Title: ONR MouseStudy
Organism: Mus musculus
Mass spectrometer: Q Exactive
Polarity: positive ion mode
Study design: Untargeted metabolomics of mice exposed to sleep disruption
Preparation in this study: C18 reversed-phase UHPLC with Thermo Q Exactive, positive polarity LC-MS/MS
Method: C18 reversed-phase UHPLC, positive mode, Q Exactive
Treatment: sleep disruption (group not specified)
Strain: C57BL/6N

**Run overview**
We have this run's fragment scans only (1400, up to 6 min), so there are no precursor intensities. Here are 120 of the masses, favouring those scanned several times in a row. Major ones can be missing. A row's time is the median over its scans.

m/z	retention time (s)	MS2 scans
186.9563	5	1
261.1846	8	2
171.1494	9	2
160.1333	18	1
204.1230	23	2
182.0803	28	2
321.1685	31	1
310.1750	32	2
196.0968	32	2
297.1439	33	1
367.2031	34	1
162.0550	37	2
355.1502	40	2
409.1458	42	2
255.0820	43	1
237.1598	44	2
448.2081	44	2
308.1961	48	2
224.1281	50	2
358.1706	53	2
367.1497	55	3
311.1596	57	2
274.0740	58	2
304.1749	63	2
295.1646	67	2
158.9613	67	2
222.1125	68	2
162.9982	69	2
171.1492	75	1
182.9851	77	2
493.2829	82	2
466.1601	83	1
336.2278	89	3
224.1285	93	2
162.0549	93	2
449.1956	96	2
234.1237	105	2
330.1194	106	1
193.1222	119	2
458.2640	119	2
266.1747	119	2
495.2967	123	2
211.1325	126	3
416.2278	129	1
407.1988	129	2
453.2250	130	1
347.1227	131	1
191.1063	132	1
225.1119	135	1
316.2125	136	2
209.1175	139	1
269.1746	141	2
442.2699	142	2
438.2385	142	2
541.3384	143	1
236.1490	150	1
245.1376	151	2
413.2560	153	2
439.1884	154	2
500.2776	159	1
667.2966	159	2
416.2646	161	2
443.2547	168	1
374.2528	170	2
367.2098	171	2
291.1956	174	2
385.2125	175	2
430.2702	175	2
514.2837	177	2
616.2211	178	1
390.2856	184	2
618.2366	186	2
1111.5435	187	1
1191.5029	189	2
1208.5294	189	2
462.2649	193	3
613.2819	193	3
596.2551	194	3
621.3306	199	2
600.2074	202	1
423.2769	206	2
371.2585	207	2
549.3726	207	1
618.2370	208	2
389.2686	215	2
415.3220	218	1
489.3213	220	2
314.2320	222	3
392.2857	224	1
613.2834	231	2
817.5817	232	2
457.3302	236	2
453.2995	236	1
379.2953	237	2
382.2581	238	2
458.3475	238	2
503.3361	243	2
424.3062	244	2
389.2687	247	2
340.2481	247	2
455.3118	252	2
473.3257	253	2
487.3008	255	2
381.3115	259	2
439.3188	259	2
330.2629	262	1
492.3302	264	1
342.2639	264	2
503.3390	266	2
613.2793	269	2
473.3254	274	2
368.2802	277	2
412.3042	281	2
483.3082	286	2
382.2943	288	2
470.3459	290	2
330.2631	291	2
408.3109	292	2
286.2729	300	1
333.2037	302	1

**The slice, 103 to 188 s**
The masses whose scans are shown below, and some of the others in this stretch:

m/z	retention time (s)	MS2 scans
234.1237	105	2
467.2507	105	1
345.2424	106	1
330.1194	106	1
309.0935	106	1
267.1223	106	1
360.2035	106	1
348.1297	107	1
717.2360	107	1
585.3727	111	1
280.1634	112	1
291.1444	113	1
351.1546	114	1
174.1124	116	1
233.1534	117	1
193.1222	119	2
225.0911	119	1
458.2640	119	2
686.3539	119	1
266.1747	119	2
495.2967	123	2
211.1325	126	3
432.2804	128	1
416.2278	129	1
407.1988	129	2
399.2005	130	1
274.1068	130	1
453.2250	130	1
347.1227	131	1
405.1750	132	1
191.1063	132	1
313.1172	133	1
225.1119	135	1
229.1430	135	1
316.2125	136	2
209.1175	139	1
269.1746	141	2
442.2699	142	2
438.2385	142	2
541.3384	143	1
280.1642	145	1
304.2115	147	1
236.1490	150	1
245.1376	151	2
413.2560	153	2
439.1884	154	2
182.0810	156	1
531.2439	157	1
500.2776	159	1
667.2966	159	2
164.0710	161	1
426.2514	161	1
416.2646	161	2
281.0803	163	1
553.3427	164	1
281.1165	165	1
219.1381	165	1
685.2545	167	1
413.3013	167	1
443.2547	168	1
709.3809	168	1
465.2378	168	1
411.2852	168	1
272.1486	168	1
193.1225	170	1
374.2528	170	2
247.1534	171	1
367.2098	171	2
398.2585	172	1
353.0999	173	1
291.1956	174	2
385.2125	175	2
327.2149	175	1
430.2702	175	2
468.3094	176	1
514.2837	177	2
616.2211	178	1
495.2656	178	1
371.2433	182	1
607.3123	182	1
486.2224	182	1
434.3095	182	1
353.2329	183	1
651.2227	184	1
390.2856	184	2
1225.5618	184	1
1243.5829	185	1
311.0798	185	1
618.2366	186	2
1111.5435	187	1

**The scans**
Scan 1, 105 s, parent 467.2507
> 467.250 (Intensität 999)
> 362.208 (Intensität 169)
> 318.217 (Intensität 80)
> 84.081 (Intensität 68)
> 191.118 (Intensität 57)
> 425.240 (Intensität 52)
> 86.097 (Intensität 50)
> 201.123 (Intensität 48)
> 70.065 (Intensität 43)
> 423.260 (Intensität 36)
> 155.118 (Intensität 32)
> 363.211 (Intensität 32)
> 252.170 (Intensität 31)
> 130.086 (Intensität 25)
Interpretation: Likely formula C22H34N4O7 ([M+H]+, ion C22H35N4O7+). Class: Carboxylic acids and derivatives.
Ranked candidates for C22H34N4O7 [M+H]+: 13% CC(=O)NC(CCCCN=c1ccn(CCCCC(NC(C)=O)C(=O)O)c(C)c1O)C(=O)O; 87% other
Peaks: m/z 70.065 C4H8N+; m/z 84.081 C5H10N+; m/z 86.097 C5H12N+; m/z 130.086 C6H12NO2+; m/z 155.118 C8H15N2O+; m/z 191.118 C11H15N2O+; m/z 201.123 C9H17N2O3+; m/z 252.170 C13H22N3O2+; m/z 318.217 C18H28N3O2+; m/z 362.208 C19H28N3O4+; m/z 423.260 C21H35N4O5+ (loss of CO2); m/z 425.240 C20H33N4O6+ (loss of C2H2O); m/z 467.250 C22H35N4O7+ precursor

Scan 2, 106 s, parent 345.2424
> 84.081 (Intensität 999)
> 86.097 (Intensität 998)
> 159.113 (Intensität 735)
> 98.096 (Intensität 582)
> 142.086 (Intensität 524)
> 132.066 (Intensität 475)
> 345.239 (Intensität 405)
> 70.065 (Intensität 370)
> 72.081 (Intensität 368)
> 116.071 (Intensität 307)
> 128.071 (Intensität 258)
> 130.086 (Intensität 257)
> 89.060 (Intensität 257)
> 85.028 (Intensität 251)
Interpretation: Small ions: 132.066 C5H10NO3+, 116.071 C5H10NO2+, 98.096 C6H12N+, 89.060 C4H9O2+, 86.097 C5H12N+, 85.028 C4H5O2+, 84.081 C5H10N+, 72.081 C4H10N+, 70.065 C4H8N+. Often a marker: 89.060 (polyethylene glycol unit), 86.097 (leucine or isoleucine immonium), 84.081 (lysine or pipecolate immonium); isomers are possible. Formula: undetermined. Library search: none.

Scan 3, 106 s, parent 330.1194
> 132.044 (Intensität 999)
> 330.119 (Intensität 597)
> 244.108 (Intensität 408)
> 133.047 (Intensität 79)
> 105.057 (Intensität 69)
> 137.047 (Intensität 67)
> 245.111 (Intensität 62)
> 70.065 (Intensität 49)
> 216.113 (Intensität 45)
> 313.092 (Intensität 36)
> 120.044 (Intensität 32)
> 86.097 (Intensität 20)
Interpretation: Ranked ion formulas (unconfirmed): C11H22N3NaO5P+, score 0.09. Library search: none.

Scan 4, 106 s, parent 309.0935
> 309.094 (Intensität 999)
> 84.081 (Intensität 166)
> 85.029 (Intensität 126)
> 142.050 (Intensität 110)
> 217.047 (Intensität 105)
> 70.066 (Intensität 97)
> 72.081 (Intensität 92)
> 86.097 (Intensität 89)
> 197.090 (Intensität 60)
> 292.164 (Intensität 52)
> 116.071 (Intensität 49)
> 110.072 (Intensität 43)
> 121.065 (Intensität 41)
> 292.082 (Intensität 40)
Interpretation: Small ions: 142.050 C6H8NO3+, 116.071 C5H10NO2+, 86.097 C5H12N+, 85.029 C4H5O2+, 84.081 C5H10N+, 72.081 C4H10N+, 70.066 C4H8N+. Often a marker: 86.097 (leucine or isoleucine immonium), 84.081 (lysine or pipecolate immonium), 70.066 (proline immonium); isomers are possible. Formula: undetermined. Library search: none.

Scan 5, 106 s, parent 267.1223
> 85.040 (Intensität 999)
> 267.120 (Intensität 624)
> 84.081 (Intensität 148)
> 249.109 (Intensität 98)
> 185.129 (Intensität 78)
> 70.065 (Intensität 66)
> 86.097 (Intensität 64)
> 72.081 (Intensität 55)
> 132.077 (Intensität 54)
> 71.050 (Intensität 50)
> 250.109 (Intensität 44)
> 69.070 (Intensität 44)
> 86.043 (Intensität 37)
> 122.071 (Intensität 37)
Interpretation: Small ions: 86.097 C5H12N+, 85.040 C3H5N2O+, 84.081 C5H10N+, 72.081 C4H10N+, 71.050 C4H7O+, 70.065 C4H8N+. Formula: undetermined. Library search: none.

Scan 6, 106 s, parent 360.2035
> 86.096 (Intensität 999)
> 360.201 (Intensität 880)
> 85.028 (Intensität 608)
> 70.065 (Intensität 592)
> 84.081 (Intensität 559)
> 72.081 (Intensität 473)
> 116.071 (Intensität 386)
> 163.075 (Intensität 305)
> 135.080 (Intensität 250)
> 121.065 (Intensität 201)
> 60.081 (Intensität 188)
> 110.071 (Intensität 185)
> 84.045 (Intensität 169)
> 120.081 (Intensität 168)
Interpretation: Ion formula probably C17H30NO7+. The call may need more than this one scan.
Peaks: m/z 60.081 C3H10N+; m/z 70.065 C4H8N+; m/z 72.081 C4H10N+; m/z 84.045 C4H6NO+; m/z 84.081 C5H10N+; m/z 85.028 C4H5O2+; m/z 86.096 C5H12N+; m/z 116.071 C5H10NO2+; m/z 120.081 C8H10N+; m/z 121.065 C8H9O+; m/z 135.080 C9H11O+; m/z 163.075 C10H11O2+; m/z 360.201 C17H30NO7+ precursor

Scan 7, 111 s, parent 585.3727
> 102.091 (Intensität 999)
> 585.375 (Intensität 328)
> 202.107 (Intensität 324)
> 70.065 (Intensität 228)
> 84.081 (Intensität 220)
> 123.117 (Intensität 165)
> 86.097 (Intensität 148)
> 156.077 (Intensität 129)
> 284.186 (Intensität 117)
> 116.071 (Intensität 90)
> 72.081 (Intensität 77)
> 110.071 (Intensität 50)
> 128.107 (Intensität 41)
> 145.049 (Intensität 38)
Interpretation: Small ions: 123.117 C9H15+, 116.071 C5H10NO2+, 86.097 C5H12N+, 84.081 C5H10N+, 72.081 C4H10N+, 70.065 C4H8N+. Often a marker: 84.081 (lysine or pipecolate immonium), 70.065 (proline immonium); isomers are possible. Formula: undetermined. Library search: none.

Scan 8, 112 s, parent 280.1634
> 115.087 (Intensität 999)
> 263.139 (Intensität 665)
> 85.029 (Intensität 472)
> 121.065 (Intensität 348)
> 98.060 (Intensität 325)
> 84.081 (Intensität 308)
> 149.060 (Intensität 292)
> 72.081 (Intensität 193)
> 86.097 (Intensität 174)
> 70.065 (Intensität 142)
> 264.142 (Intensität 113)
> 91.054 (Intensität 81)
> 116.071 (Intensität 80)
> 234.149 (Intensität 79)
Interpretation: Small ions: 116.071 C5H10NO2+, 115.087 C5H11N2O+, 86.097 C5H12N+, 85.029 C4H5O2+, 84.081 C5H10N+, 72.081 C4H10N+, 70.065 C4H8N+. Often a marker: 86.097 (leucine or isoleucine immonium), 84.081 (lysine or pipecolate immonium); isomers are possible. Formula: undetermined. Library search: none.

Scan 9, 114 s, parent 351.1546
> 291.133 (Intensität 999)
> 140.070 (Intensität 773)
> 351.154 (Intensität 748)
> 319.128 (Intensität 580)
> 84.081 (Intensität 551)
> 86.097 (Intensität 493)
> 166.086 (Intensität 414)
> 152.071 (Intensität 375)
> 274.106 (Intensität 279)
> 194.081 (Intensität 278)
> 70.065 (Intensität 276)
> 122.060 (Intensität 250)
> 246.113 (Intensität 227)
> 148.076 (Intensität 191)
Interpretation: Ion formula probably C17H23N2O6+.
Peaks: m/z 70.065 C4H8N+; m/z 84.081 C5H10N+; m/z 86.097 C5H12N+; m/z 122.060 C7H8NO+; m/z 140.070 C7H10NO2+; m/z 148.076 C9H10NO+; m/z 152.071 C8H10NO2+; m/z 166.086 C9H12NO2+; m/z 194.081 C10H12NO3+; m/z 246.113 C14H16NO3+; m/z 274.106 C15H16NO4+ (loss of C2H7NO2); m/z 291.133 C15H19N2O4+ (loss of C2H4O2); m/z 319.128 C16H19N2O5+ (loss of CH4O); m/z 351.154 C17H23N2O6+ precursor

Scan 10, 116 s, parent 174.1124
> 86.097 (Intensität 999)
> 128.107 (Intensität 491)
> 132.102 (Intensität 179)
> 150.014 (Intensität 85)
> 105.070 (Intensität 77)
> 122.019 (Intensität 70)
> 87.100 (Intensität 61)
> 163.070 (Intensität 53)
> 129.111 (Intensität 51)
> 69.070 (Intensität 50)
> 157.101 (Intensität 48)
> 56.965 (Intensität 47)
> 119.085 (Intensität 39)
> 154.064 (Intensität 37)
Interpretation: Tentatively N-acetyl-l-leucine, CC(=O)NC(CC(C)C)C(=O)O or a related isomer (C8H15NO3, [M+H]+).
Peaks: m/z 69.070 C5H9+; m/z 86.097 C5H12N+ (loss of C3H4O3); m/z 128.107 C7H14NO+ (loss of CH2O2); m/z 132.102 C6H14NO2+ (loss of C2H2O)

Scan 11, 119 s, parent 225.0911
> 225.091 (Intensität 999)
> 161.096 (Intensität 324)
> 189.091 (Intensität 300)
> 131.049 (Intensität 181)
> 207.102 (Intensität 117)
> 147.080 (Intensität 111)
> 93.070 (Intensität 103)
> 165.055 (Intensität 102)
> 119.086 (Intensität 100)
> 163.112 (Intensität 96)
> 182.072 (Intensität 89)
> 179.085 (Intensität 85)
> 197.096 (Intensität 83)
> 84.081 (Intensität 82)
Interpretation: The ion is best explained as C15H13O2+.
Peaks: m/z 93.070 C7H9+; m/z 131.049 C9H7O+ (loss of C6H6O); m/z 179.085 C14H11+ (loss of CH2O2); m/z 182.072 C13H10O+•; m/z 197.096 C14H13O+ (loss of CO); m/z 225.091 C15H13O2+ precursor

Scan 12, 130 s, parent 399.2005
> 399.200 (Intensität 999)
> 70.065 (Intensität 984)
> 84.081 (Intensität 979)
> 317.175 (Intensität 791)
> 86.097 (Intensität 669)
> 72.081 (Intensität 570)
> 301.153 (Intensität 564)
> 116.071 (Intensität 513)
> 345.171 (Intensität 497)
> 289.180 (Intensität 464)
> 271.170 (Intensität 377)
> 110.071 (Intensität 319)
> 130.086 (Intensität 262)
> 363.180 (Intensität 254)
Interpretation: Losses from the precursor: 2 H2O to 363.180. Small ions: 116.071 C5H10NO2+, 110.071 C5H8N3+, 86.097 C5H12N+, 84.081 C5H10N+, 72.081 C4H10N+, 70.065 C4H8N+. Often a marker: 110.071 (histidine immonium), 86.097 (leucine or isoleucine immonium), 84.081 (lysine or pipecolate immonium); isomers are possible. Formula: undetermined. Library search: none.

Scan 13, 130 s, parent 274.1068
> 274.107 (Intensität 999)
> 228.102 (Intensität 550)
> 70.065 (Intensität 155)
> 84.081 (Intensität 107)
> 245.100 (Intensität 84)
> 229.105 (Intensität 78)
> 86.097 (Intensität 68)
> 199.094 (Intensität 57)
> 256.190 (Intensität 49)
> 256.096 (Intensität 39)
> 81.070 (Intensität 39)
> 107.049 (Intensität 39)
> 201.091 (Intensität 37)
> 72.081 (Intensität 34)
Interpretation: Likely formula C15H15NO4 ([M+H]+, ion C15H16NO4+). Class: Carboxylic acids and derivatives. This scan alone may not settle the call.
Peaks: m/z 70.065 C4H8N+; m/z 72.081 C4H10N+; m/z 81.070 C6H9+; m/z 84.081 C5H10N+; m/z 107.049 C7H7O+; m/z 201.091 C13H13O2+ (loss of C2H3NO2); m/z 228.102 C14H14NO2+ (loss of CH2O2); m/z 256.096 C15H14NO3+ (loss of H2O); m/z 274.107 C15H16NO4+ precursor

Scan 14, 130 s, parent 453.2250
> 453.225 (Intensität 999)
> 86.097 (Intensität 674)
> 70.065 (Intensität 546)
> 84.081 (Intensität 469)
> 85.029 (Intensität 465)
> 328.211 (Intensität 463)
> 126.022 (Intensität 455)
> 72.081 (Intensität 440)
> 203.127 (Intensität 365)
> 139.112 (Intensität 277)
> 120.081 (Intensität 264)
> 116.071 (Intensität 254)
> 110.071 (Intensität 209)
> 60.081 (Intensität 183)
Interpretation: Small ions: 120.081 C8H10N+, 116.071 C5H10NO2+, 86.097 C5H12N+, 85.029 C4H5O2+, 84.081 C5H10N+, 72.081 C4H10N+, 70.065 C4H8N+, 60.081 C3H10N+. Often a marker: 120.081 (phenylalanine immonium), 86.097 (leucine or isoleucine immonium), 85.029 (the acylcarnitine marker); isomers are possible. Formula: undetermined. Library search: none.

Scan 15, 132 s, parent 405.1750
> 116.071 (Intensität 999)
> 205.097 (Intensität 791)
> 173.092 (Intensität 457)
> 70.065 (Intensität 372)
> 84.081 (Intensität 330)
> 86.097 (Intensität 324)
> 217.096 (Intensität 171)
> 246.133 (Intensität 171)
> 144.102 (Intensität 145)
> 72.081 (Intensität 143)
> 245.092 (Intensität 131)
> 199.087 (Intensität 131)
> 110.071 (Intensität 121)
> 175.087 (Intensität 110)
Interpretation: Small ions: 116.071 C5H10NO2+, 86.097 C5H12N+, 84.081 C5H10N+, 72.081 C4H10N+, 70.065 C4H8N+. Often a marker: 86.097 (leucine or isoleucine immonium), 84.081 (lysine or pipecolate immonium), 70.065 (proline immonium); isomers are possible. Formula: undetermined. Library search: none.

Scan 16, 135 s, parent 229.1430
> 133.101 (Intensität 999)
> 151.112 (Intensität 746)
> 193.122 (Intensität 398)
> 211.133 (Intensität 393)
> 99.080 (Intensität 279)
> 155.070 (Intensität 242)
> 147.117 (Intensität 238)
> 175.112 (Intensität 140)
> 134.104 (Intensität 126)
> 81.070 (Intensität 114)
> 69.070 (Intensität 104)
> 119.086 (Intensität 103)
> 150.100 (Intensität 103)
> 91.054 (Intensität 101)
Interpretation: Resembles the [M+H]+ spectrum of 12-hydroxyjasmonic acid (O=C(O)CC1CCC(=O)C1CC=CCCO, m/z 227.1278); the precursor differs by +H2. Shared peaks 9, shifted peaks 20. So [M+H]+ of C12H20O4. The link is tentative.
Peaks: m/z 81.070 C6H9+; m/z 91.054 C7H7+; m/z 99.080 C6H11O+; m/z 119.086 C9H11+; m/z 147.117 C11H15+; m/z 151.112 C10H15O+ (loss of C2H6O3); m/z 155.070 C8H11O3+ (loss of C4H10O); m/z 175.112 C12H15O+ (loss of 3 H2O); m/z 193.122 C12H17O2+ (loss of 2 H2O); m/z 211.133 C12H19O3+ (loss of H2O)

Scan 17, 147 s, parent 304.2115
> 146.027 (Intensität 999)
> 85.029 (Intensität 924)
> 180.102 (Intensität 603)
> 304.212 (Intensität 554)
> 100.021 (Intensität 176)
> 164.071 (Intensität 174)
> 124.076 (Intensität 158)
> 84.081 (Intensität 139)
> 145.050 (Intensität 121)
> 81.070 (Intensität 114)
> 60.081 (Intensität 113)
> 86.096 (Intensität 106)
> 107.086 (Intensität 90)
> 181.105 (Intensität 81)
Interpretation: Lipid: CAR 8:0;O (C15H29NO5, [M+H]+).
Peaks: m/z 60.081 C3H10N+; m/z 81.070 C6H9+; m/z 84.081 C5H10N+; m/z 85.029 C4H5O2+; m/z 86.096 C5H12N+; m/z 107.086 C8H11+; m/z 124.076 C7H10NO+; m/z 145.050 C6H9O4+; m/z 164.071 C9H10NO2+; m/z 304.212 C15H30NO5+ precursor

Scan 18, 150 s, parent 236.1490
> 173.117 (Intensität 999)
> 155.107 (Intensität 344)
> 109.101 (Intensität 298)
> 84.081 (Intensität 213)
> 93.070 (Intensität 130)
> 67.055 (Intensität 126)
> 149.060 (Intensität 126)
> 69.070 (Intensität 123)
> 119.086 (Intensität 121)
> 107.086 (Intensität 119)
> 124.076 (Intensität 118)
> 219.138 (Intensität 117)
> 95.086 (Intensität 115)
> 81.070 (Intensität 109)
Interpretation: The ion is C10H22NO5+.
Peaks: m/z 67.055 C5H7+; m/z 69.070 C5H9+; m/z 81.070 C6H9+; m/z 93.070 C7H9+; m/z 95.086 C7H11+; m/z 107.086 C8H11+; m/z 109.101 C8H13+; m/z 119.086 C9H11+; m/z 155.107 C9H15O2+; m/z 173.117 C9H17O3+ (loss of CH5NO2)

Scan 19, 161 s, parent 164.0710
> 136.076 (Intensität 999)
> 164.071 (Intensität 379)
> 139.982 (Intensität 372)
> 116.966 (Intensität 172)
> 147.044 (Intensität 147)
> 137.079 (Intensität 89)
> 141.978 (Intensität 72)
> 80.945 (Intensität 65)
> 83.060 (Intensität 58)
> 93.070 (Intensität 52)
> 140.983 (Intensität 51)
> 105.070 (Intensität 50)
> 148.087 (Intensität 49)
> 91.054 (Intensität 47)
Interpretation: The ion is C9H10NO2+.
Ranked candidates for C9H11NO3 [M+H-H2O]+: 15% Tyrosine, NC(Cc1ccc(O)cc1)C(=O)O; 85% other
Peaks: m/z 91.054 C7H7+ (loss of C2H3NO2); m/z 93.070 C7H9+ (loss of C2HNO2); m/z 105.070 C8H9+ (loss of CHNO2); m/z 136.076 C8H10NO+ (loss of CO); m/z 147.044 C9H7O2+ (loss of NH3); m/z 164.071 C9H10NO2+ precursor

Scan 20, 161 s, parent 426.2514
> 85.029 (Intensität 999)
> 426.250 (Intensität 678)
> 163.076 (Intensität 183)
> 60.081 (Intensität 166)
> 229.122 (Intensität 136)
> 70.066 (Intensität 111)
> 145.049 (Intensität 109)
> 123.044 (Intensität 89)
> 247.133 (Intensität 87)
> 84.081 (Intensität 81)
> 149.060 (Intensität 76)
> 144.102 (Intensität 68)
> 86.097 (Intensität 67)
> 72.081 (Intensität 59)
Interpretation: Likely formula C22H35NO7 ([M+H]+, ion C22H36NO7+).
Ranked candidates for C22H35NO7 [M+H]+: 14% C[N+](C)(C)CC(CC(=O)[O-])OC(=O)CC(O)CCCCCCc1ccc(O)c(O)c1 (in silico); 86% other
Peaks: m/z 60.081 C3H10N+; m/z 70.066 C4H8N+; m/z 72.081 C4H10N+; m/z 84.081 C5H10N+; m/z 85.029 C4H5O2+; m/z 86.097 C5H12N+; m/z 123.044 C7H7O2+; m/z 144.102 C7H14NO2+; m/z 145.049 C6H9O4+; m/z 149.060 C9H9O2+; m/z 163.076 C10H11O2+; m/z 229.122 C15H17O2+; m/z 247.133 C15H19O3+; m/z 426.250 C22H36NO7+ precursor

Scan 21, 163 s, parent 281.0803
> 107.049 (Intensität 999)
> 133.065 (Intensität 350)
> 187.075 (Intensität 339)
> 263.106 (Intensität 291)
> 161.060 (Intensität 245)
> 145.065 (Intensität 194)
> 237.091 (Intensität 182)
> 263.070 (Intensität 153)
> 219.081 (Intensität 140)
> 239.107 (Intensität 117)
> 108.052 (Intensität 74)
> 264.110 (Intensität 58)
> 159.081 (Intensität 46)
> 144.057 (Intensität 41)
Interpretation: The ion is C17H13O4+.
Peaks: m/z 107.049 C7H7O+; m/z 133.065 C9H9O+; m/z 145.065 C10H9O+; m/z 161.060 C10H9O2+; m/z 219.081 C16H11O+ (loss of CH2O3); m/z 237.091 C16H13O2+ (loss of CO2); m/z 263.070 C17H11O3+ (loss of H2O)

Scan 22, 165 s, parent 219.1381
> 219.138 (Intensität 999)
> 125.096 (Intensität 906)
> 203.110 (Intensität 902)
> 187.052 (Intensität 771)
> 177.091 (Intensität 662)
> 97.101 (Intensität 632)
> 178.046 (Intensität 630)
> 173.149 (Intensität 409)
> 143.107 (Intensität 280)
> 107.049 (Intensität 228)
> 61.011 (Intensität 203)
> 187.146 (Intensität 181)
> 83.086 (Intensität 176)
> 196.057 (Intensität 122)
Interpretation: The ion is C14H19O2+.
Peaks: m/z 83.086 C6H11+; m/z 97.101 C7H13+; m/z 107.049 C7H7O+; m/z 125.096 C8H13O+ (loss of C6H6O); m/z 143.107 C8H15O2+ (loss of C6H4); m/z 177.091 C11H13O2+ (loss of C3H6); m/z 219.138 C14H19O2+ precursor

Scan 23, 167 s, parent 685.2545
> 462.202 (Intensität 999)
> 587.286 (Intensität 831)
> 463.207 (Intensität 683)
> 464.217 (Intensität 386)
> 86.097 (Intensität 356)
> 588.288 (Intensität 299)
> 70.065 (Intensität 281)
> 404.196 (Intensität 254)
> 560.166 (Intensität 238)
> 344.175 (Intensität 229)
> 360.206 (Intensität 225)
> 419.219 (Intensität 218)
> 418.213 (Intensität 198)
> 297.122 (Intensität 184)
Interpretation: Ion formula probably C33H41N4O10S+.
Peaks: m/z 70.065 C4H8N+; m/z 86.097 C5H12N+; m/z 360.206 C23H26N3O+; m/z 587.286 C33H39N4O6+ (loss of H2O4S)

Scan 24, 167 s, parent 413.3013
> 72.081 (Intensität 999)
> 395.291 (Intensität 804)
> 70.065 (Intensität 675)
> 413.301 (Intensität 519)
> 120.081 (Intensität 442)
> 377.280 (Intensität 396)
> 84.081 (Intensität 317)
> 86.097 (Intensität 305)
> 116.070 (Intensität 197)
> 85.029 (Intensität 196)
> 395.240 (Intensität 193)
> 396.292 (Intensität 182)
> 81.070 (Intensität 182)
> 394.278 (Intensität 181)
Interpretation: Likely formula C22H40N2O5 ([M+H]+, ion C22H41N2O5+).
Ranked candidates for C22H40N2O5 [M+H]+: 9% CCCCCC(O)C=CC1OC(O)CC(O)C1CC=CCC(=O)NCCCCN (in silico); 5% CCCCCC(O)C=CC1C(O)CC(O)C1CC(=O)CCC(=O)NCCCCN (in silico); 86% other
Peaks: m/z 70.065 C4H8N+; m/z 72.081 C4H10N+; m/z 81.070 C6H9+; m/z 84.081 C5H10N+; m/z 85.029 C4H5O2+; m/z 86.097 C5H12N+; m/z 116.070 C5H10NO2+; m/z 120.081 C8H10N+; m/z 377.280 C22H37N2O3+ (loss of 2 H2O); m/z 395.291 C22H39N2O4+ (loss of H2O); m/z 413.301 C22H41N2O5+ precursor

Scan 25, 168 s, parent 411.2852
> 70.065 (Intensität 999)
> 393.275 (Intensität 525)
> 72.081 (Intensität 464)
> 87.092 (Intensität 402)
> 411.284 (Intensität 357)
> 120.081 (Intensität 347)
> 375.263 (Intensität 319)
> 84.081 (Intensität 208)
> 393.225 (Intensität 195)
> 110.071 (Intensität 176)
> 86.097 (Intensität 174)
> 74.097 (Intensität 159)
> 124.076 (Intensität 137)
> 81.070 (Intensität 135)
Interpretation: Likely formula C22H38N2O5 ([M+H]+, ion C22H39N2O5+).
Peaks: m/z 70.065 C4H8N+; m/z 72.081 C4H10N+; m/z 74.097 C4H12N+; m/z 81.070 C6H9+; m/z 84.081 C5H10N+; m/z 86.097 C5H12N+; m/z 87.092 C4H11N2+; m/z 120.081 C8H10N+; m/z 124.076 C7H10NO+; m/z 375.263 C22H35N2O3+ (loss of 2 H2O); m/z 393.275 C22H37N2O4+ (loss of H2O); m/z 411.284 C22H39N2O5+ precursor

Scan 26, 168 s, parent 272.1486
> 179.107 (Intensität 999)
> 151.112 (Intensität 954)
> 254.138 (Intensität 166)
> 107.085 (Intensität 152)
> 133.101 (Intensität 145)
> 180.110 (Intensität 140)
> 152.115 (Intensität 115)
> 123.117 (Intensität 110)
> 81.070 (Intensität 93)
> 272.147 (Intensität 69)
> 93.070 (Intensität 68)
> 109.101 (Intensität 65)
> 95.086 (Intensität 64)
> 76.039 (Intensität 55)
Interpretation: Likely formula C13H21NO5 ([M+H]+, ion C13H22NO5+).
Peaks: m/z 76.039 C2H6NO2+; m/z 81.070 C6H9+; m/z 93.070 C7H9+; m/z 95.086 C7H11+; m/z 107.085 C8H11+; m/z 109.101 C8H13+; m/z 123.117 C9H15+; m/z 151.112 C10H15O+; m/z 179.107 C11H15O2+ (loss of C2H7NO3); m/z 254.138 C13H20NO4+ (loss of H2O); m/z 272.147 C13H22NO5+ precursor

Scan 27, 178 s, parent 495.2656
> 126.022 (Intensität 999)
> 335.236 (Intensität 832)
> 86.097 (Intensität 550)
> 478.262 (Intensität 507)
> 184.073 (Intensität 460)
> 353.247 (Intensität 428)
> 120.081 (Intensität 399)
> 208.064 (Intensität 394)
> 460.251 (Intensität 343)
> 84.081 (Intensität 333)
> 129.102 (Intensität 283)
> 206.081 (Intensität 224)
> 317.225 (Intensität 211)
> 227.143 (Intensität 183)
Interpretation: Small ions: 120.081 C8H10N+, 86.097 C5H12N+, 84.081 C5H10N+. Often a marker: 120.081 (phenylalanine immonium), 84.081 (lysine or pipecolate immonium); isomers are possible. Formula: undetermined. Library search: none.

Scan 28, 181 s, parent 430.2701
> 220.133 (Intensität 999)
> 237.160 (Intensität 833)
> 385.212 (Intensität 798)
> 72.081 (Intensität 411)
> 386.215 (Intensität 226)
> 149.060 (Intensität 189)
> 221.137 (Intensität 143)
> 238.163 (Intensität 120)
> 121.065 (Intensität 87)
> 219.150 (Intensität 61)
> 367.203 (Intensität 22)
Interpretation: Losses from the precursor: C2H7N to 385.212. Small ions: 72.081 C4H10N+. Ranked ion formulas (unconfirmed): C24H36N3O4+, score 0.14. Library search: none.

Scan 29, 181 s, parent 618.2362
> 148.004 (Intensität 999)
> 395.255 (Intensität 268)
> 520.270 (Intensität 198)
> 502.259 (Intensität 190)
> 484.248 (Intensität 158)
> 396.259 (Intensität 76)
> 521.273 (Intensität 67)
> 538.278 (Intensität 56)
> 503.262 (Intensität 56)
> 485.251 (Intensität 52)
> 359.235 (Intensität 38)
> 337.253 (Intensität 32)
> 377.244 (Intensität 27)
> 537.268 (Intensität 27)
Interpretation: Tentatively 3-Sulfocholyltaurine, CC(CCC(=O)NCCS(=O)(=O)O)C1CCC2C3C(O)CC4CC(OS(=O)(=O)O)CCC4(C)C3CC(O)C12C or a related isomer (C26H45NO10S2, [M+Na]+).
Ranked candidates for C26H45NO10S2 [M+Na]+: 14% 3-Sulfocholyltaurine, CC(CCC(=O)NCCS(=O)(=O)O)C1CCC2C3C(O)CC4CC(OS(=O)(=O)O)CCC4(C)C3CC(O)C12C; 9% CC(CCC(=O)NCCS(=O)(=O)O)C1CCC2C3C(OS(=O)(=O)O)CC4CC(O)CCC4(C)C3CC(O)C12C; 7% CC(CCC(=O)NCCS(=O)(=O)O)C1CCC2C3C(OS(=O)(=O)O)C(O)C4CC(O)CCC4(C)C3CCC12C; 70% other
Peaks: m/z 520.270 C26H43NNaO6S+ (loss of H2O4S); m/z 538.278 C26H45NNaO7S+ (loss of SO3)

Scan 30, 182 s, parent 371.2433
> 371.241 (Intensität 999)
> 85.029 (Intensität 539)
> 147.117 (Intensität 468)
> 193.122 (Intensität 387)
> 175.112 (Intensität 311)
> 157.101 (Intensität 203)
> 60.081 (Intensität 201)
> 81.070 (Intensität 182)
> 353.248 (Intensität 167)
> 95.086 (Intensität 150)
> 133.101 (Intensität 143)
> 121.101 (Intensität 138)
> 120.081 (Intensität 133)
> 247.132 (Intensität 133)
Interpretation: Small ions: 157.101 C12H13+, 147.117 C11H15+, 120.081 C8H10N+, 95.086 C7H11+, 85.029 C4H5O2+, 81.070 C6H9+, 60.081 C3H10N+. Often a marker: 120.081 (phenylalanine immonium), 85.029 (the acylcarnitine marker); isomers are possible. Ranked ion formulas (unconfirmed): C21H31N4O2+, score 0.09. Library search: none.

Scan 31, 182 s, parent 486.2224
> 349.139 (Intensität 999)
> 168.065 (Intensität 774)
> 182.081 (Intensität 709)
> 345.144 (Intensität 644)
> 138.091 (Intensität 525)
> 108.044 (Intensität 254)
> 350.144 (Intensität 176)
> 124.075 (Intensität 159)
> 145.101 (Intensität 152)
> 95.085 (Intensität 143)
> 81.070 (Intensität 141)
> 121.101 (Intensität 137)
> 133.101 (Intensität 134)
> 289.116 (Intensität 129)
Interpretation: Small ions: 145.101 C11H13+, 95.085 C7H11+, 81.070 C6H9+. Formula: undetermined. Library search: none.

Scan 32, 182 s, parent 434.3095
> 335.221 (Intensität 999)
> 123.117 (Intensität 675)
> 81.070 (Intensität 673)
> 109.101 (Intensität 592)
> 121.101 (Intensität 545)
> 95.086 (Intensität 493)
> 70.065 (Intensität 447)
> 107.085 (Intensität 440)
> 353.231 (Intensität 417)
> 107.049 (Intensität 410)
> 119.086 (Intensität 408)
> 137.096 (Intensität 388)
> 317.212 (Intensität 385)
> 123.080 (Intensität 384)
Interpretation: Ion formula probably C22H44NO7+.
Peaks: m/z 70.065 C4H8N+; m/z 81.070 C6H9+; m/z 95.086 C7H11+; m/z 107.049 C7H7O+; m/z 107.085 C8H11+; m/z 109.101 C8H13+; m/z 119.086 C9H11+; m/z 123.080 C8H11O+; m/z 123.117 C9H15+; m/z 137.096 C9H13O+; m/z 317.212 C20H29O3+; m/z 335.221 C20H31O4+; m/z 353.231 C20H33O5+

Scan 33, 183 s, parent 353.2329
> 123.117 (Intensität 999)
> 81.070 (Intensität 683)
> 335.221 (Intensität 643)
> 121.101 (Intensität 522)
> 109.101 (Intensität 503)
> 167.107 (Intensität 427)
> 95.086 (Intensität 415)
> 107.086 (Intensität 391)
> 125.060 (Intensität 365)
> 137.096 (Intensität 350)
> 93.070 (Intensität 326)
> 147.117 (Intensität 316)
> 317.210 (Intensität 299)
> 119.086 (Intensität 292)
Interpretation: The ion is C20H33O5+.
Peaks: m/z 81.070 C6H9+; m/z 93.070 C7H9+; m/z 95.086 C7H11+; m/z 107.086 C8H11+; m/z 109.101 C8H13+; m/z 119.086 C9H11+; m/z 123.117 C9H15+; m/z 125.060 C7H9O2+; m/z 137.096 C9H13O+; m/z 147.117 C11H15+; m/z 167.107 C10H15O2+; m/z 317.210 C20H29O3+ (loss of 2 H2O); m/z 335.221 C20H31O4+ (loss of H2O)

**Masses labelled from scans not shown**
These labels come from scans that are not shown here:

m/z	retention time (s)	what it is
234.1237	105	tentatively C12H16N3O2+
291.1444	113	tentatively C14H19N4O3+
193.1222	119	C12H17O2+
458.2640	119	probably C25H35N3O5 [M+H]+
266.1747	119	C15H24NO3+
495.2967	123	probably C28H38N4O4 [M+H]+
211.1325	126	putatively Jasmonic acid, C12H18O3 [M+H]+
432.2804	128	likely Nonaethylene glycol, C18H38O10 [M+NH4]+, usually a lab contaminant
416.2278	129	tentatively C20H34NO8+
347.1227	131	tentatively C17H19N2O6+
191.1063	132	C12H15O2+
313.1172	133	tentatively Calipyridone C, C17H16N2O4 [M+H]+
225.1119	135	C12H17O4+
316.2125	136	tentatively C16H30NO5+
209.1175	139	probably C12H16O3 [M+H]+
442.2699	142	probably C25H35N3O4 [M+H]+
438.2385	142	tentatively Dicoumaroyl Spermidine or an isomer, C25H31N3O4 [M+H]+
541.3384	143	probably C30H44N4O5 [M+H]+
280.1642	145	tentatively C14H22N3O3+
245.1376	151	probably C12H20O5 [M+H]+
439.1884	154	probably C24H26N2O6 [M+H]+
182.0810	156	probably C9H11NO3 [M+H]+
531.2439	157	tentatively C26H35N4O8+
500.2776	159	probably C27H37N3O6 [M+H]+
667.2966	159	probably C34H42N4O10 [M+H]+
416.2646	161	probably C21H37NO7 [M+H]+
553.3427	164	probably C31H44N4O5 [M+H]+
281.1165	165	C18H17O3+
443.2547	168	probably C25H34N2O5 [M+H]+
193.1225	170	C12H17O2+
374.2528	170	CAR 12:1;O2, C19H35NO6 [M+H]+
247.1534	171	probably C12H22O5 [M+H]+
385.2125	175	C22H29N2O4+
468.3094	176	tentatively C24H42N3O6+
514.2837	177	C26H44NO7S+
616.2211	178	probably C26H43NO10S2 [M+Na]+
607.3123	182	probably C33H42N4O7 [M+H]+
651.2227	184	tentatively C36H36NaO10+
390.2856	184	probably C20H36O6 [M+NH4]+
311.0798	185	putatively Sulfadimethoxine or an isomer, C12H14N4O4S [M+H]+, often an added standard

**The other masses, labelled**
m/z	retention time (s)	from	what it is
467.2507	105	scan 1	probably C22H34N4O7 [M+H]+
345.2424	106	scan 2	not assigned
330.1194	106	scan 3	not assigned
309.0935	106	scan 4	not assigned
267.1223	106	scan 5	not assigned
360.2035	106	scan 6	tentatively C17H30NO7+
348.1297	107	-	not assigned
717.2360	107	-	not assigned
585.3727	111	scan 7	not assigned
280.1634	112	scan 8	not assigned
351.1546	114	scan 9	tentatively C17H23N2O6+
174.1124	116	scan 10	tentatively N-acetyl-l-leucine or an isomer, C8H15NO3 [M+H]+
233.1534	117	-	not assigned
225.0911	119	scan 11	C15H13O2+
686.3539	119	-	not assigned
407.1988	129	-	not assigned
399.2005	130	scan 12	not assigned
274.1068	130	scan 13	probably C15H15NO4 [M+H]+
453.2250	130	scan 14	not assigned
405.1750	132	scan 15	not assigned
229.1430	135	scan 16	probably C12H20O4 [M+H]+
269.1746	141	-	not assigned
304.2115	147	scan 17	CAR 8:0;O, C15H29NO5 [M+H]+
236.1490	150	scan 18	C10H22NO5+
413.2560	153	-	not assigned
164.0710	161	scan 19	C9H10NO2+
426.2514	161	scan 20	probably C22H35NO7 [M+H]+
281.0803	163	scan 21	C17H13O4+
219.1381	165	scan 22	C14H19O2+
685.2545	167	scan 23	tentatively C33H41N4O10S+
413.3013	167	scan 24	probably C22H40N2O5 [M+H]+
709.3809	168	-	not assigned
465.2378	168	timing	probably [M+Na]+ of the molecule that gives 443.2547 (C25H34N2O5)
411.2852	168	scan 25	probably C22H38N2O5 [M+H]+
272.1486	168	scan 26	probably C13H21NO5 [M+H]+
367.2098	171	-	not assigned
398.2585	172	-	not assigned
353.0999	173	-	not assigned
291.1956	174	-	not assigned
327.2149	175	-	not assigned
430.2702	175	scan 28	not assigned
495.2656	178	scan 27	not assigned
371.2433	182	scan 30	not assigned
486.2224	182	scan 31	not assigned
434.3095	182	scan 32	tentatively C22H44NO7+
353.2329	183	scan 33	C20H33O5+
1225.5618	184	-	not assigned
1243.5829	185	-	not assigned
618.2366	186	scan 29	tentatively 3-Sulfocholyltaurine or an isomer, C26H45NO10S2 [M+Na]+
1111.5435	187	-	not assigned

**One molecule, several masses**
- At 168 s, 2 masses probably come from one molecule, C25H34N2O5: 443.2547 [M+H]+ and 465.2378 [M+Na]+.